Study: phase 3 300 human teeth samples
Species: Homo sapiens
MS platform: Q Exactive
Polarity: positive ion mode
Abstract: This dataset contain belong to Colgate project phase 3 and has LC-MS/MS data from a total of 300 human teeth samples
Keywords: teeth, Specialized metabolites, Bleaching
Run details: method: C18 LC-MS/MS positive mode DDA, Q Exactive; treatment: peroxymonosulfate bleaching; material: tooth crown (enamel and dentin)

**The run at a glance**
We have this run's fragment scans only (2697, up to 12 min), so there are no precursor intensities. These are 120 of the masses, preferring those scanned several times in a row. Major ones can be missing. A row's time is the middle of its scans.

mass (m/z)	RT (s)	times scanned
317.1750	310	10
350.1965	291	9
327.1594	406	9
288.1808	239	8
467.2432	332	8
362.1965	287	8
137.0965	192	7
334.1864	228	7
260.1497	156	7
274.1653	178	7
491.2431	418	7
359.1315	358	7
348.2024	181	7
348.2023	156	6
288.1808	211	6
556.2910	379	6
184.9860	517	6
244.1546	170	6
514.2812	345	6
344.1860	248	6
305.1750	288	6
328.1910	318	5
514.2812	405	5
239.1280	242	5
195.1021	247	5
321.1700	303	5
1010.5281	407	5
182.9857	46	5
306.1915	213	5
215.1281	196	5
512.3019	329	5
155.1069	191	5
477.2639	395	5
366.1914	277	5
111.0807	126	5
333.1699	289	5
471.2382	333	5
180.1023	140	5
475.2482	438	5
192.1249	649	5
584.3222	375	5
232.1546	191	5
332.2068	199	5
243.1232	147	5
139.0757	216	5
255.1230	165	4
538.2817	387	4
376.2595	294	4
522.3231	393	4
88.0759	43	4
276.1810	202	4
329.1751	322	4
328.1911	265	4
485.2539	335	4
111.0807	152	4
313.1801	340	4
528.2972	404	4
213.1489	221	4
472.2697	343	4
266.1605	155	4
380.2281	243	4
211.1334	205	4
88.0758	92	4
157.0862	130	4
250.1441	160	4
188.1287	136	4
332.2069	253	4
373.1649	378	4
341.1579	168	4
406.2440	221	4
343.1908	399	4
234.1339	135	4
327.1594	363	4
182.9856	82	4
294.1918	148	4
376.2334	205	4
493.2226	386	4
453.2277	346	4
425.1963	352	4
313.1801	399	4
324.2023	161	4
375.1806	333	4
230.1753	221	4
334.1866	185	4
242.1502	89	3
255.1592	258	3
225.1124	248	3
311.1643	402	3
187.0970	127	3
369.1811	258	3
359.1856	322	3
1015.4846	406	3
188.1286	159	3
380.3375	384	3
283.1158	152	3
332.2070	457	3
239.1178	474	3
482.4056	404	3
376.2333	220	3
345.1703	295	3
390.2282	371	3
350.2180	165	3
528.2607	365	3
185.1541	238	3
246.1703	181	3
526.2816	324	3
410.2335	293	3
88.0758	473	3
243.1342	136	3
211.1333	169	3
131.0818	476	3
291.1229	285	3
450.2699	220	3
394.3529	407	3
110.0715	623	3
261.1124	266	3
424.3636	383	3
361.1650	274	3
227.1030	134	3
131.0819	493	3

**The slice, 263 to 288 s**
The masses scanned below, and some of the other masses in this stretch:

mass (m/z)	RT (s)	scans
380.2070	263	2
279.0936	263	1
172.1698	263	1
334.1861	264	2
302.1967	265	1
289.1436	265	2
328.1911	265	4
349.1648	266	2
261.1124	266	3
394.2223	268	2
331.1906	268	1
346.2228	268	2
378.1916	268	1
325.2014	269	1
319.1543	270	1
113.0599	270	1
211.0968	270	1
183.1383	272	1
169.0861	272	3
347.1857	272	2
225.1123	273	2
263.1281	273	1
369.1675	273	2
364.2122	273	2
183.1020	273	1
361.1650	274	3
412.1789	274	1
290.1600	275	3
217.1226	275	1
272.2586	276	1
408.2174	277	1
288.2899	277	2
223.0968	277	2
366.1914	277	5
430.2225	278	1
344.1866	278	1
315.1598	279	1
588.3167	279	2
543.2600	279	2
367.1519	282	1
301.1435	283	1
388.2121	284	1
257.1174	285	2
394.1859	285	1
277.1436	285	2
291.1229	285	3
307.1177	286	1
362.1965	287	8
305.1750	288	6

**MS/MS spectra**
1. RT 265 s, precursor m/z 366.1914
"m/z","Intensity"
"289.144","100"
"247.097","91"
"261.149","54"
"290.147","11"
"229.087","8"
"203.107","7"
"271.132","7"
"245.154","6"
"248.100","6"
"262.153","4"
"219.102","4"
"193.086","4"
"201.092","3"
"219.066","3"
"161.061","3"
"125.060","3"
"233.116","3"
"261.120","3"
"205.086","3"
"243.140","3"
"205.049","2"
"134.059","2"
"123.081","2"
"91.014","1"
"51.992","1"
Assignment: C19H28NO6+; most likely C19H24O6 as [M+NH4]+. No structure assigned. Confidence 0.96.
Fragment ions:
- 203.107 C13H15O2+
- 219.102 C13H15O3+
- 245.154 C16H21O2+
- 247.097 C14H15O4+
- 261.149 C16H21O3+
- 271.132 C17H19O3+
- 289.144 C17H21O4+ (C2H7NO2 lost)

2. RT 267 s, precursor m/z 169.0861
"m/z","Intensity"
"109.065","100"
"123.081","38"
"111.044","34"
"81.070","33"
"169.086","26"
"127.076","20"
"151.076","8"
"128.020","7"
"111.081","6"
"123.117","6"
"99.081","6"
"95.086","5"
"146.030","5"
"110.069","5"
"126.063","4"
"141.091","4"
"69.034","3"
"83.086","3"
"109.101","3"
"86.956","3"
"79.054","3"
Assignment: The ion is C9H13O3+. Confidence 1.00.
Fragment ions:
- 81.070 C6H9+ (C3H4O3 lost)
- 95.086 C7H11+ (C2H2O3 lost)
- 99.081 C6H11O+ (C3H2O2 lost)
- 109.065 C7H9O+ (C2H4O2 lost)
- 111.044 C6H7O2+ (C3H6O lost)
- 111.081 C7H11O+ (C2H2O2 lost)
- 127.076 C7H11O2+ (C2H2O lost)
- 151.076 C9H11O2+ (H2O lost)
- 169.086 C9H13O3+ (precursor)

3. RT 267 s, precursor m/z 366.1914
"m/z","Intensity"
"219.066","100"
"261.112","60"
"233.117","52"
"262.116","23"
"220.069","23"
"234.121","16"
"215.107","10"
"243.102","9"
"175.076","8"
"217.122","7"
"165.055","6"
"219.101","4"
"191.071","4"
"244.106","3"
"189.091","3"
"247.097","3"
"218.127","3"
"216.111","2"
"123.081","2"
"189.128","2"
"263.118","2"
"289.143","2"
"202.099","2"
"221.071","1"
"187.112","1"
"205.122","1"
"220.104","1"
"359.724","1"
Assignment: C19H28NO6+; most likely C19H24O6 as [M+NH4]+. No structure assigned. Confidence 0.98.
Fragment ions:
- 165.055 C9H9O3+
- 175.076 C11H11O2+
- 215.107 C14H15O2+
- 217.122 C14H17O2+
- 219.066 C12H11O4+
- 233.117 C14H17O3+
- 261.112 C15H17O4+

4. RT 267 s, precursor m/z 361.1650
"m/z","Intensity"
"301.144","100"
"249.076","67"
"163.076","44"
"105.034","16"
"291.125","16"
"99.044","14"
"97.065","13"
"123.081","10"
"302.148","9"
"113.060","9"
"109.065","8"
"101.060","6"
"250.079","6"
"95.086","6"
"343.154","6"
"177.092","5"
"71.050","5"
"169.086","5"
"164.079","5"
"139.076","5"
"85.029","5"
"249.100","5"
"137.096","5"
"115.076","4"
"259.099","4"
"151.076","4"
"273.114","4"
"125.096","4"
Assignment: The ion is C20H25O6+. Confidence 1.00.
Fragment ions:
- 71.050 C4H7O+
- 85.029 C4H5O2+
- 95.086 C7H11+
- 97.065 C6H9O+
- 99.044 C5H7O2+
- 101.060 C5H9O2+
- 105.034 C7H5O+
- 109.065 C7H9O+
- 113.060 C6H9O2+
- 115.076 C6H11O2+
- 137.096 C9H13O+
- 139.076 C8H11O2+
- 151.076 C9H11O2+
- 163.076 C10H11O2+
- 169.086 C9H13O3+
- 177.092 C11H13O2+
- 249.076 C13H13O5+
- 291.125 C16H19O5+ (C4H6O lost)
- 301.144 C18H21O4+ (C2H4O2 lost)
- 343.154 C20H23O5+ (H2O lost)

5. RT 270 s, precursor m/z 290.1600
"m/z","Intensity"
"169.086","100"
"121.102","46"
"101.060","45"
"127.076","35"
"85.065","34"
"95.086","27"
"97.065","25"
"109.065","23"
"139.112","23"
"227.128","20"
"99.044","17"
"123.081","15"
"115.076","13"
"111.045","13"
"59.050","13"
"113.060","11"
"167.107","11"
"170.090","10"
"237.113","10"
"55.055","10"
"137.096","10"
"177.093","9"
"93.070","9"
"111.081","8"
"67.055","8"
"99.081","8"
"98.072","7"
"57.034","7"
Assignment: C13H24NO6+; most likely C13H20O6 as [M+NH4]+. No structure assigned. Confidence 0.91.
Fragment ions:
- 55.055 C4H7+
- 57.034 C3H5O+
- 59.050 C3H7O+
- 67.055 C5H7+
- 85.065 C5H9O+
- 93.070 C7H9+
- 95.086 C7H11+
- 97.065 C6H9O+
- 99.044 C5H7O2+
- 99.081 C6H11O+
- 101.060 C5H9O2+
- 109.065 C7H9O+
- 111.045 C6H7O2+
- 111.081 C7H11O+
- 113.060 C6H9O2+
- 115.076 C6H11O2+
- 121.102 C9H13+
- 127.076 C7H11O2+
- 137.096 C9H13O+
- 139.112 C9H15O+
- 167.107 C10H15O2+
- 169.086 C9H13O3+
- 227.128 C12H19O4+ (CH5NO2 lost)
- 237.113 C13H17O4+ (2 H2O + NH3 lost)

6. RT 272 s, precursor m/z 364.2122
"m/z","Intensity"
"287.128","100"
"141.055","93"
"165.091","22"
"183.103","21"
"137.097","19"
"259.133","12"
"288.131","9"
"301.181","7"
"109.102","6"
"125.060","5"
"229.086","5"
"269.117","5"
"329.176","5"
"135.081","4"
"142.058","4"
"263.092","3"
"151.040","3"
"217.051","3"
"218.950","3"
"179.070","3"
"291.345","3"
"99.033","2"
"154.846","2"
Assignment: C20H30NO5+; most likely C20H26O5 as [M+NH4]+. No structure assigned. Confidence 0.77.
Fragment ions:
- 109.102 C8H13+
- 125.060 C7H9O2+
- 135.081 C9H11O+
- 137.097 C9H13O+
- 141.055 C7H9O3+
- 165.091 C10H13O2+
- 183.103 C10H15O3+
- 259.133 C16H19O3+
- 269.117 C17H17O3+
- 287.128 C17H19O4+
- 301.181 C19H25O3+ (CH5NO2 lost)
- 329.176 C20H25O4+ (H2O + NH3 lost)

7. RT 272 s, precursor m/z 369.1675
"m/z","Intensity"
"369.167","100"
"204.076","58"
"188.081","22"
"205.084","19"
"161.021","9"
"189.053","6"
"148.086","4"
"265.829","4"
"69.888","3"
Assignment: Comes out with scan 6, and the two masses fit one molecule, C20H26O5, as [M+NH4]+ there and [M+Na]+ here. So this ion is probably C20H26NaO5+.
Fragment ions:
- 161.021 C7H6NaO3+
- 188.081 C10H13NaO2+•
- 189.053 C9H10NaO3+
- 204.076 C10H13NaO3+•
- 205.084 C10H14NaO3+
- 369.167 C20H26NaO5+ (precursor)

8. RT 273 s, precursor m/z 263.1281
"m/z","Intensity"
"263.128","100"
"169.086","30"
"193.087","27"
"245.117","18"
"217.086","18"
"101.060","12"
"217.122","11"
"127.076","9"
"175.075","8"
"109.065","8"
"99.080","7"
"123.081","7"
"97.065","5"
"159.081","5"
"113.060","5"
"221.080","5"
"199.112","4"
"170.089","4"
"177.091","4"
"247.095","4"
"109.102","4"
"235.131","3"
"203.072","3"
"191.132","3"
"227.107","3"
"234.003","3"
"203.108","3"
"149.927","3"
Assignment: The ion is C15H19O4+. Confidence 1.00.
Fragment ions:
- 97.065 C6H9O+
- 99.080 C6H11O+
- 101.060 C5H9O2+
- 109.065 C7H9O+
- 109.102 C8H13+
- 113.060 C6H9O2+
- 127.076 C7H11O2+
- 159.081 C11H11O+
- 169.086 C9H13O3+ (C6H6O lost)
- 175.075 C11H11O2+ (C4H8O2 lost)
- 177.091 C11H13O2+ (C4H6O2 lost)
- 193.087 C11H13O3+ (C4H6O lost)
- 199.112 C14H15O+ (CH2O2 + H2O lost)
- 203.072 C12H11O3+ (C3H8O lost)
- 203.108 C13H15O2+ (C2H4O2 lost)
- 217.086 C13H13O3+ (C2H6O lost)
- 217.122 C14H17O2+ (CH2O2 lost)
- 221.080 C12H13O4+ (C3H6 lost)
- 227.107 C15H15O2+ (2 H2O lost)
- 245.117 C15H17O3+ (H2O lost)
- 263.128 C15H19O4+ (precursor)

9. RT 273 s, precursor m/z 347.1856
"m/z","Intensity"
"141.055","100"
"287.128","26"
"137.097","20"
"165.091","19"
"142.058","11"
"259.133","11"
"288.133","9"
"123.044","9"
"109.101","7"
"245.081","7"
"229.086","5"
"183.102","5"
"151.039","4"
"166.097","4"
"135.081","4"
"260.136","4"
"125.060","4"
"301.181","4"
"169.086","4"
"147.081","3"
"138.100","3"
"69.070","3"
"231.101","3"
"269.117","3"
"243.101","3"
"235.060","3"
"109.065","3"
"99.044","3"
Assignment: Elutes with scan 6, and together they fit one molecule, C20H26O5, as [M+NH4]+ there and [M+H]+ here. The ion is then C20H27O5+.
Fragment ions:
- 109.101 C8H13+
- 123.044 C7H7O2+
- 135.081 C9H11O+
- 137.097 C9H13O+
- 141.055 C7H9O3+
- 151.039 C8H7O3+
- 165.091 C10H13O2+
- 183.102 C10H15O3+
- 229.086 C14H13O3+
- 245.081 C14H13O4+
- 259.133 C16H19O3+ (C4H8O2 lost)
- 287.128 C17H19O4+ (C3H8O lost)

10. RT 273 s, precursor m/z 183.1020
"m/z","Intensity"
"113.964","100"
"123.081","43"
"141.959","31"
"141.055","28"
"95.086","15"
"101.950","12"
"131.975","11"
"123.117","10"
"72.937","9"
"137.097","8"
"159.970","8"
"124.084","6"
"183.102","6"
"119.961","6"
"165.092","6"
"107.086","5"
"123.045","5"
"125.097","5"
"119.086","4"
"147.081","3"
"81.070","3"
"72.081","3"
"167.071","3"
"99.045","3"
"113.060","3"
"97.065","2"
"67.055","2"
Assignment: C10H15O3+; most likely C10H14O3 as [M+H]+. No structure assigned. Much of the strong signal is not assigned to this ion.

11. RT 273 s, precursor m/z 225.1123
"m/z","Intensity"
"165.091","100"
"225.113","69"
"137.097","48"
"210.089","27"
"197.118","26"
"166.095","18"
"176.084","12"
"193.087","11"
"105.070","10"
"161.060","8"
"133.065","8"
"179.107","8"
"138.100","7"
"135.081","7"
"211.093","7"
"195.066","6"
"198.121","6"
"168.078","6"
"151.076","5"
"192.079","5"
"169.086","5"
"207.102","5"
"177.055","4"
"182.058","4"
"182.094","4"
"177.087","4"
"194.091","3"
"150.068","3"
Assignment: The ion is C12H17O4+. Confidence 1.00.
Fragment ions:
- 105.070 C8H9+
- 133.065 C9H9O+ (C3H8O3 lost)
- 135.081 C9H11O+ (C3H6O3 lost)
- 137.097 C9H13O+ (C3H4O3 lost)
- 151.076 C9H11O2+ (C3H6O2 lost)
- 161.060 C10H9O2+
- 165.091 C10H13O2+ (C2H4O2 lost)
- 169.086 C9H13O3+ (C3H4O lost)
- 176.084 C11H12O2+•
- 177.055 C10H9O3+
- 179.107 C11H15O2+ (CH2O2 lost)
- 193.087 C11H13O3+ (CH4O lost)
- 195.066 C10H11O4+ (C2H6 lost)
- 197.118 C11H17O3+ (CO lost)
- 207.102 C12H15O3+ (H2O lost)
- 210.089 C11H14O4+•
- 225.113 C12H17O4+ (precursor)

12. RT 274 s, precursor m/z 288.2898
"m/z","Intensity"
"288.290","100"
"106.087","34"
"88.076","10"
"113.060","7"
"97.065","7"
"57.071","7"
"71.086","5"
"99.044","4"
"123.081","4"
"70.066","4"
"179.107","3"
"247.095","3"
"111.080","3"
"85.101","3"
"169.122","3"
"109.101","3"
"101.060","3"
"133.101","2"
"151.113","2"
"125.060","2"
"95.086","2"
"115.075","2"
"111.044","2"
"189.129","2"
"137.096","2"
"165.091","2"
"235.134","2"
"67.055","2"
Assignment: The ion is C17H38NO2+. Confidence 1.00.
Fragment ions:
- 57.071 C4H9+
- 67.055 C5H7+
- 71.086 C5H11+
- 85.101 C6H13+
- 95.086 C7H11+
- 97.065 C6H9O+
- 101.060 C5H9O2+
- 109.101 C8H13+
- 111.080 C7H11O+
- 115.075 C6H11O2+
- 288.290 C17H38NO2+ (precursor)

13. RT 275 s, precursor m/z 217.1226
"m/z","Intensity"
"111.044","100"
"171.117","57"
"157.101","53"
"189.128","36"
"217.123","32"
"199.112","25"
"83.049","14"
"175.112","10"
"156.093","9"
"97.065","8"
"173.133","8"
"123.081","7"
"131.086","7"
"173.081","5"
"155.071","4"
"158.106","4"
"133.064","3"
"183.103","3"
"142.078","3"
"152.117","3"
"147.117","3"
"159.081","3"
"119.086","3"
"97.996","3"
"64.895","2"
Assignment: The ion is C14H17O2+. Confidence 1.00.
Fragment ions:
- 83.049 C5H7O+
- 97.065 C6H9O+
- 111.044 C6H7O2+
- 131.086 C10H11+ (C4H6O2 lost)
- 157.101 C12H13+ (C2H4O2 lost)
- 171.117 C13H15+ (CH2O2 lost)
- 173.133 C13H17+ (CO2 lost)
- 175.112 C12H15O+ (C2H2O lost)
- 189.128 C13H17O+ (CO lost)
- 199.112 C14H15O+ (H2O lost)
- 217.123 C14H17O2+ (precursor)

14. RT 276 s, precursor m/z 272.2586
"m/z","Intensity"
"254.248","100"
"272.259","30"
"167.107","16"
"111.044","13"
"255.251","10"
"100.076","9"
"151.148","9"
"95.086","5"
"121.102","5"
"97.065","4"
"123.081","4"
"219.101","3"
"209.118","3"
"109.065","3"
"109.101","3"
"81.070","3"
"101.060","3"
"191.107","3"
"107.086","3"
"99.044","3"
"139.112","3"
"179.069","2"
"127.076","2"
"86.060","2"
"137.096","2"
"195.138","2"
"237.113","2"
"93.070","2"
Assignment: C16H34NO2+; most likely C16H33NO2 as [M+H]+. No structure assigned. Confidence 0.89.
Fragment ions:
- 95.086 C7H11+
- 97.065 C6H9O+
- 100.076 C5H10NO+
- 121.102 C9H13+
- 254.248 C16H32NO+ (H2O lost)
- 272.259 C16H34NO2+ (precursor)

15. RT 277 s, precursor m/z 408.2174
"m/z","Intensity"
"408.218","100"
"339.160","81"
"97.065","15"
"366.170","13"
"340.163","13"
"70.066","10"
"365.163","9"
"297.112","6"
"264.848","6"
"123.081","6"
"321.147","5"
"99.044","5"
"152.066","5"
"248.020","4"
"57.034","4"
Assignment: The ion is best explained as C25H30NO4+.
Fragment ions:
- 57.034 C3H5O+
- 70.066 C4H8N+
- 97.065 C6H9O+
- 99.044 C5H7O2+
- 297.112 C18H17O4+
- 339.160 C21H23O4+ (C4H7N lost)
- 365.163 C22H23NO4+•
- 366.170 C22H24NO4+ (C3H6 lost)
- 408.218 C25H30NO4+ (precursor)

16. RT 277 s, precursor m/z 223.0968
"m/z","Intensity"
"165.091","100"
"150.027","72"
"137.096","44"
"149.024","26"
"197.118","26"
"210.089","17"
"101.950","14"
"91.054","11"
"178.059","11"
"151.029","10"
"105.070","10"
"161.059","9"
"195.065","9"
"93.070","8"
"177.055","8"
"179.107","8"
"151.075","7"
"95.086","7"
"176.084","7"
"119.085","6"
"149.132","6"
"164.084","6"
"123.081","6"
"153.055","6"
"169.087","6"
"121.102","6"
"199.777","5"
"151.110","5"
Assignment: C12H15O4+; most likely C12H14O4 as [M+H]+. No structure assigned. Confidence 0.78.
Fragment ions:
- 91.054 C7H7+
- 93.070 C7H9+
- 95.086 C7H11+
- 105.070 C8H9+
- 119.085 C9H11+
- 121.102 C9H13+
- 137.096 C9H13O+ (C3H2O3 lost)
- 149.024 C8H5O3+ (C4H10O lost)
- 151.075 C9H11O2+ (C3H4O2 lost)
- 153.055 C8H9O3+ (C4H6O lost)
- 161.059 C10H9O2+ (C2H6O2 lost)
- 165.091 C10H13O2+ (C2H2O2 lost)
- 169.087 C9H13O3+ (C3H2O lost)
- 177.055 C10H9O3+ (C2H6O lost)
- 179.107 C11H15O2+ (CO2 lost)
- 195.065 C10H11O4+ (C2H4 lost)
- 210.089 C11H14O4+•

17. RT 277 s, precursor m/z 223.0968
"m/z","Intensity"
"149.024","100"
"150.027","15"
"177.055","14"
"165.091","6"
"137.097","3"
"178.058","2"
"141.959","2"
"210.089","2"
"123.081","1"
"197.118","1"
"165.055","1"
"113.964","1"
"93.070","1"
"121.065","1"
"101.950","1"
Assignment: Best structure, with high confidence: Diethyl phthalate, CCOC(=O)c1ccccc1C(=O)OCC (C12H14O4, [M+H]+). Confidence 0.91. Likely class: Benzene and substituted derivatives.
Fragment ions:
- 149.024 C8H5O3+ (C4H10O lost)
- 165.091 C10H13O2+ (C2H2O2 lost)
- 177.055 C10H9O3+ (C2H6O lost)
Candidates for C12H14O4 [M+H]+, with the chance of each:
- Diethyl phthalate, CCOC(=O)c1ccccc1C(=O)OCC (0.91)
- not listed (0.09)

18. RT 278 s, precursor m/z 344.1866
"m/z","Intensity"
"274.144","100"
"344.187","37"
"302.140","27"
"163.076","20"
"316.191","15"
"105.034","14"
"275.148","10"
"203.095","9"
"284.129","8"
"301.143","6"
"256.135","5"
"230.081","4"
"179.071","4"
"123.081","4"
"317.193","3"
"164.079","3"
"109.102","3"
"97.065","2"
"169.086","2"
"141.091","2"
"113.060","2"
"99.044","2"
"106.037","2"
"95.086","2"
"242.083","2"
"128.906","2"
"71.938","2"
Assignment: The ion is C20H26NO4+. Confidence 1.00.
Fragment ions:
- 105.034 C7H5O+
- 163.076 C10H11O2+
- 256.135 C16H18NO2+ (C4H8O2 lost)
- 274.144 C16H20NO3+ (C4H6O lost)
- 284.129 C17H18NO3+ (C3H8O lost)
- 301.143 C18H21O4+ (C2H5N lost)
- 302.140 C17H20NO4+ (C3H6 lost)
- 316.191 C19H26NO3+ (CO lost)
- 344.187 C20H26NO4+ (precursor)

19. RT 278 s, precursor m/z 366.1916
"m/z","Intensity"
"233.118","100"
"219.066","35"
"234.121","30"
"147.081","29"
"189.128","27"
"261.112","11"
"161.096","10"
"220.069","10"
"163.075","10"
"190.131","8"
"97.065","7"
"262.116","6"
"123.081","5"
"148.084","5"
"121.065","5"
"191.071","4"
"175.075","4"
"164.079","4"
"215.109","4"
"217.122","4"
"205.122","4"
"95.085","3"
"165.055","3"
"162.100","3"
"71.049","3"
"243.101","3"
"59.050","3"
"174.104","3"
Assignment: C19H28NO6+; most likely C19H24O6 as [M+NH4]+. No structure assigned. Confidence 0.95.
Fragment ions:
- 97.065 C6H9O+
- 121.065 C8H9O+
- 147.081 C10H11O+
- 161.096 C11H13O+
- 163.075 C10H11O2+
- 175.075 C11H11O2+
- 189.128 C13H17O+
- 191.071 C11H11O3+
- 219.066 C12H11O4+
- 233.118 C14H17O3+
- 261.112 C15H17O4+

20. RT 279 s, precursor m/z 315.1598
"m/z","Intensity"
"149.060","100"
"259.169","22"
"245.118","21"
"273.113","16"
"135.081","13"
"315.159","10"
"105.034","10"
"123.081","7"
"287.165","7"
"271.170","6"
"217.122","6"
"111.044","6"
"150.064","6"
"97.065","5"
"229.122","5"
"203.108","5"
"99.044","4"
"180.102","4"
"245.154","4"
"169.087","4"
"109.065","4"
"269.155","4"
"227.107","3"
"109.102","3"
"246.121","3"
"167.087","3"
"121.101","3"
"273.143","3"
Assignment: Tentative composition C19H23O4+. Confidence 0.86.
Fragment ions:
- 97.065 C6H9O+
- 99.044 C5H7O2+
- 105.034 C7H5O+
- 111.044 C6H7O2+
- 135.081 C9H11O+
- 149.060 C9H9O2+
- 203.108 C13H15O2+
- 217.122 C14H17O2+ (C5H6O2 lost)
- 245.118 C15H17O3+ (C4H6O lost)
- 259.169 C17H23O2+ (C2O2 lost)
- 271.170 C18H23O2+ (CO2 lost)
- 273.113 C16H17O4+ (C3H6 lost)
- 287.165 C18H23O3+ (CO lost)
- 315.159 C19H23O4+ (precursor)

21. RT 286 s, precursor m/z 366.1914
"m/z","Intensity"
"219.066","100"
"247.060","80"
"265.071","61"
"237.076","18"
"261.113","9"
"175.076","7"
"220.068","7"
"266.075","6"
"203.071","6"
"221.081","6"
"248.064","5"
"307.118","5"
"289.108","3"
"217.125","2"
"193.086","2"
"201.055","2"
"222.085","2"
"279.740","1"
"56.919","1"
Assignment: C19H28NO6+; most likely C19H24O6 as [M+NH4]+. No structure assigned. Confidence 0.85.
Fragment ions:
- 175.076 C11H11O2+
- 203.071 C12H11O3+
- 219.066 C12H11O4+
- 221.081 C12H13O4+
- 237.076 C12H13O5+
- 261.113 C15H17O4+
- 265.071 C13H13O6+
- 307.118 C16H19O6+ (C3H9N lost)

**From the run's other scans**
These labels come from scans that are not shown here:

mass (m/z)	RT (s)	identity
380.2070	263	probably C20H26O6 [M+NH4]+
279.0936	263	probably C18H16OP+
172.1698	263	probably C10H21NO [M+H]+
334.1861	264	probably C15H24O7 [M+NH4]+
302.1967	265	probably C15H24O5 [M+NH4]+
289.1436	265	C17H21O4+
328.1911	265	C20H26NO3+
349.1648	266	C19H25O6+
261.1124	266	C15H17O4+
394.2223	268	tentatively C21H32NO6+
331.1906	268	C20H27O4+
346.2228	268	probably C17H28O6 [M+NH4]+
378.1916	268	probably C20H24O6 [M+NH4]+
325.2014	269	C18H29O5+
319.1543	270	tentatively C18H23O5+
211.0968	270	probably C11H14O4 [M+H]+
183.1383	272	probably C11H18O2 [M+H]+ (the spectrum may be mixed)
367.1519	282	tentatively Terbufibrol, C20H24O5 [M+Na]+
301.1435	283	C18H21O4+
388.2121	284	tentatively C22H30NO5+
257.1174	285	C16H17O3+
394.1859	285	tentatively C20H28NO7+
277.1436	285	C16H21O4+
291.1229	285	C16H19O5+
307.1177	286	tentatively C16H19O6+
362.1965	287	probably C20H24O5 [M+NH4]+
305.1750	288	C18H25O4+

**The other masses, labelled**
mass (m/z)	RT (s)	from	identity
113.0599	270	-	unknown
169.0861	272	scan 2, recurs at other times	C9H13O3+ (perhaps background, or a peak's tail)
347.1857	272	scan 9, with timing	probably [M+H]+ of the molecule that gives 364.2122 (C20H26O5)
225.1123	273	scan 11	C12H17O4+
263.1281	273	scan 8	C15H19O4+
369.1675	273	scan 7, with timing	probably [M+Na]+ of the molecule that gives 364.2122 (C20H26O5)
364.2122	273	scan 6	probably C20H26O5 [M+NH4]+
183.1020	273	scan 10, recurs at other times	probably C10H14O3 [M+H]+ (the spectrum may be mixed) (perhaps background, or a peak's tail)
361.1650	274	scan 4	C20H25O6+
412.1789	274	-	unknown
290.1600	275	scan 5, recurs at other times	probably C13H20O6 [M+NH4]+ (perhaps background, or a peak's tail)
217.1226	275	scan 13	C14H17O2+
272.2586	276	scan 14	probably C16H33NO2 [M+H]+
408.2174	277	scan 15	C25H30NO4+
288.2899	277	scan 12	C17H38NO2+
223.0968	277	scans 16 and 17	Diethyl phthalate, C12H14O4 [M+H]+, usually a lab contaminant
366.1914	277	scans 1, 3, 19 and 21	probably C19H24O6 [M+NH4]+
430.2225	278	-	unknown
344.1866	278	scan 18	C20H26NO4+
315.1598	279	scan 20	tentatively C19H23O4+
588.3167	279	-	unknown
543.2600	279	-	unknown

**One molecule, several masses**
- At 273 s, 3 masses probably come from one molecule, C20H26O5: 364.2122 [M+NH4]+, 347.1857 [M+H]+ and 369.1675 [M+Na]+.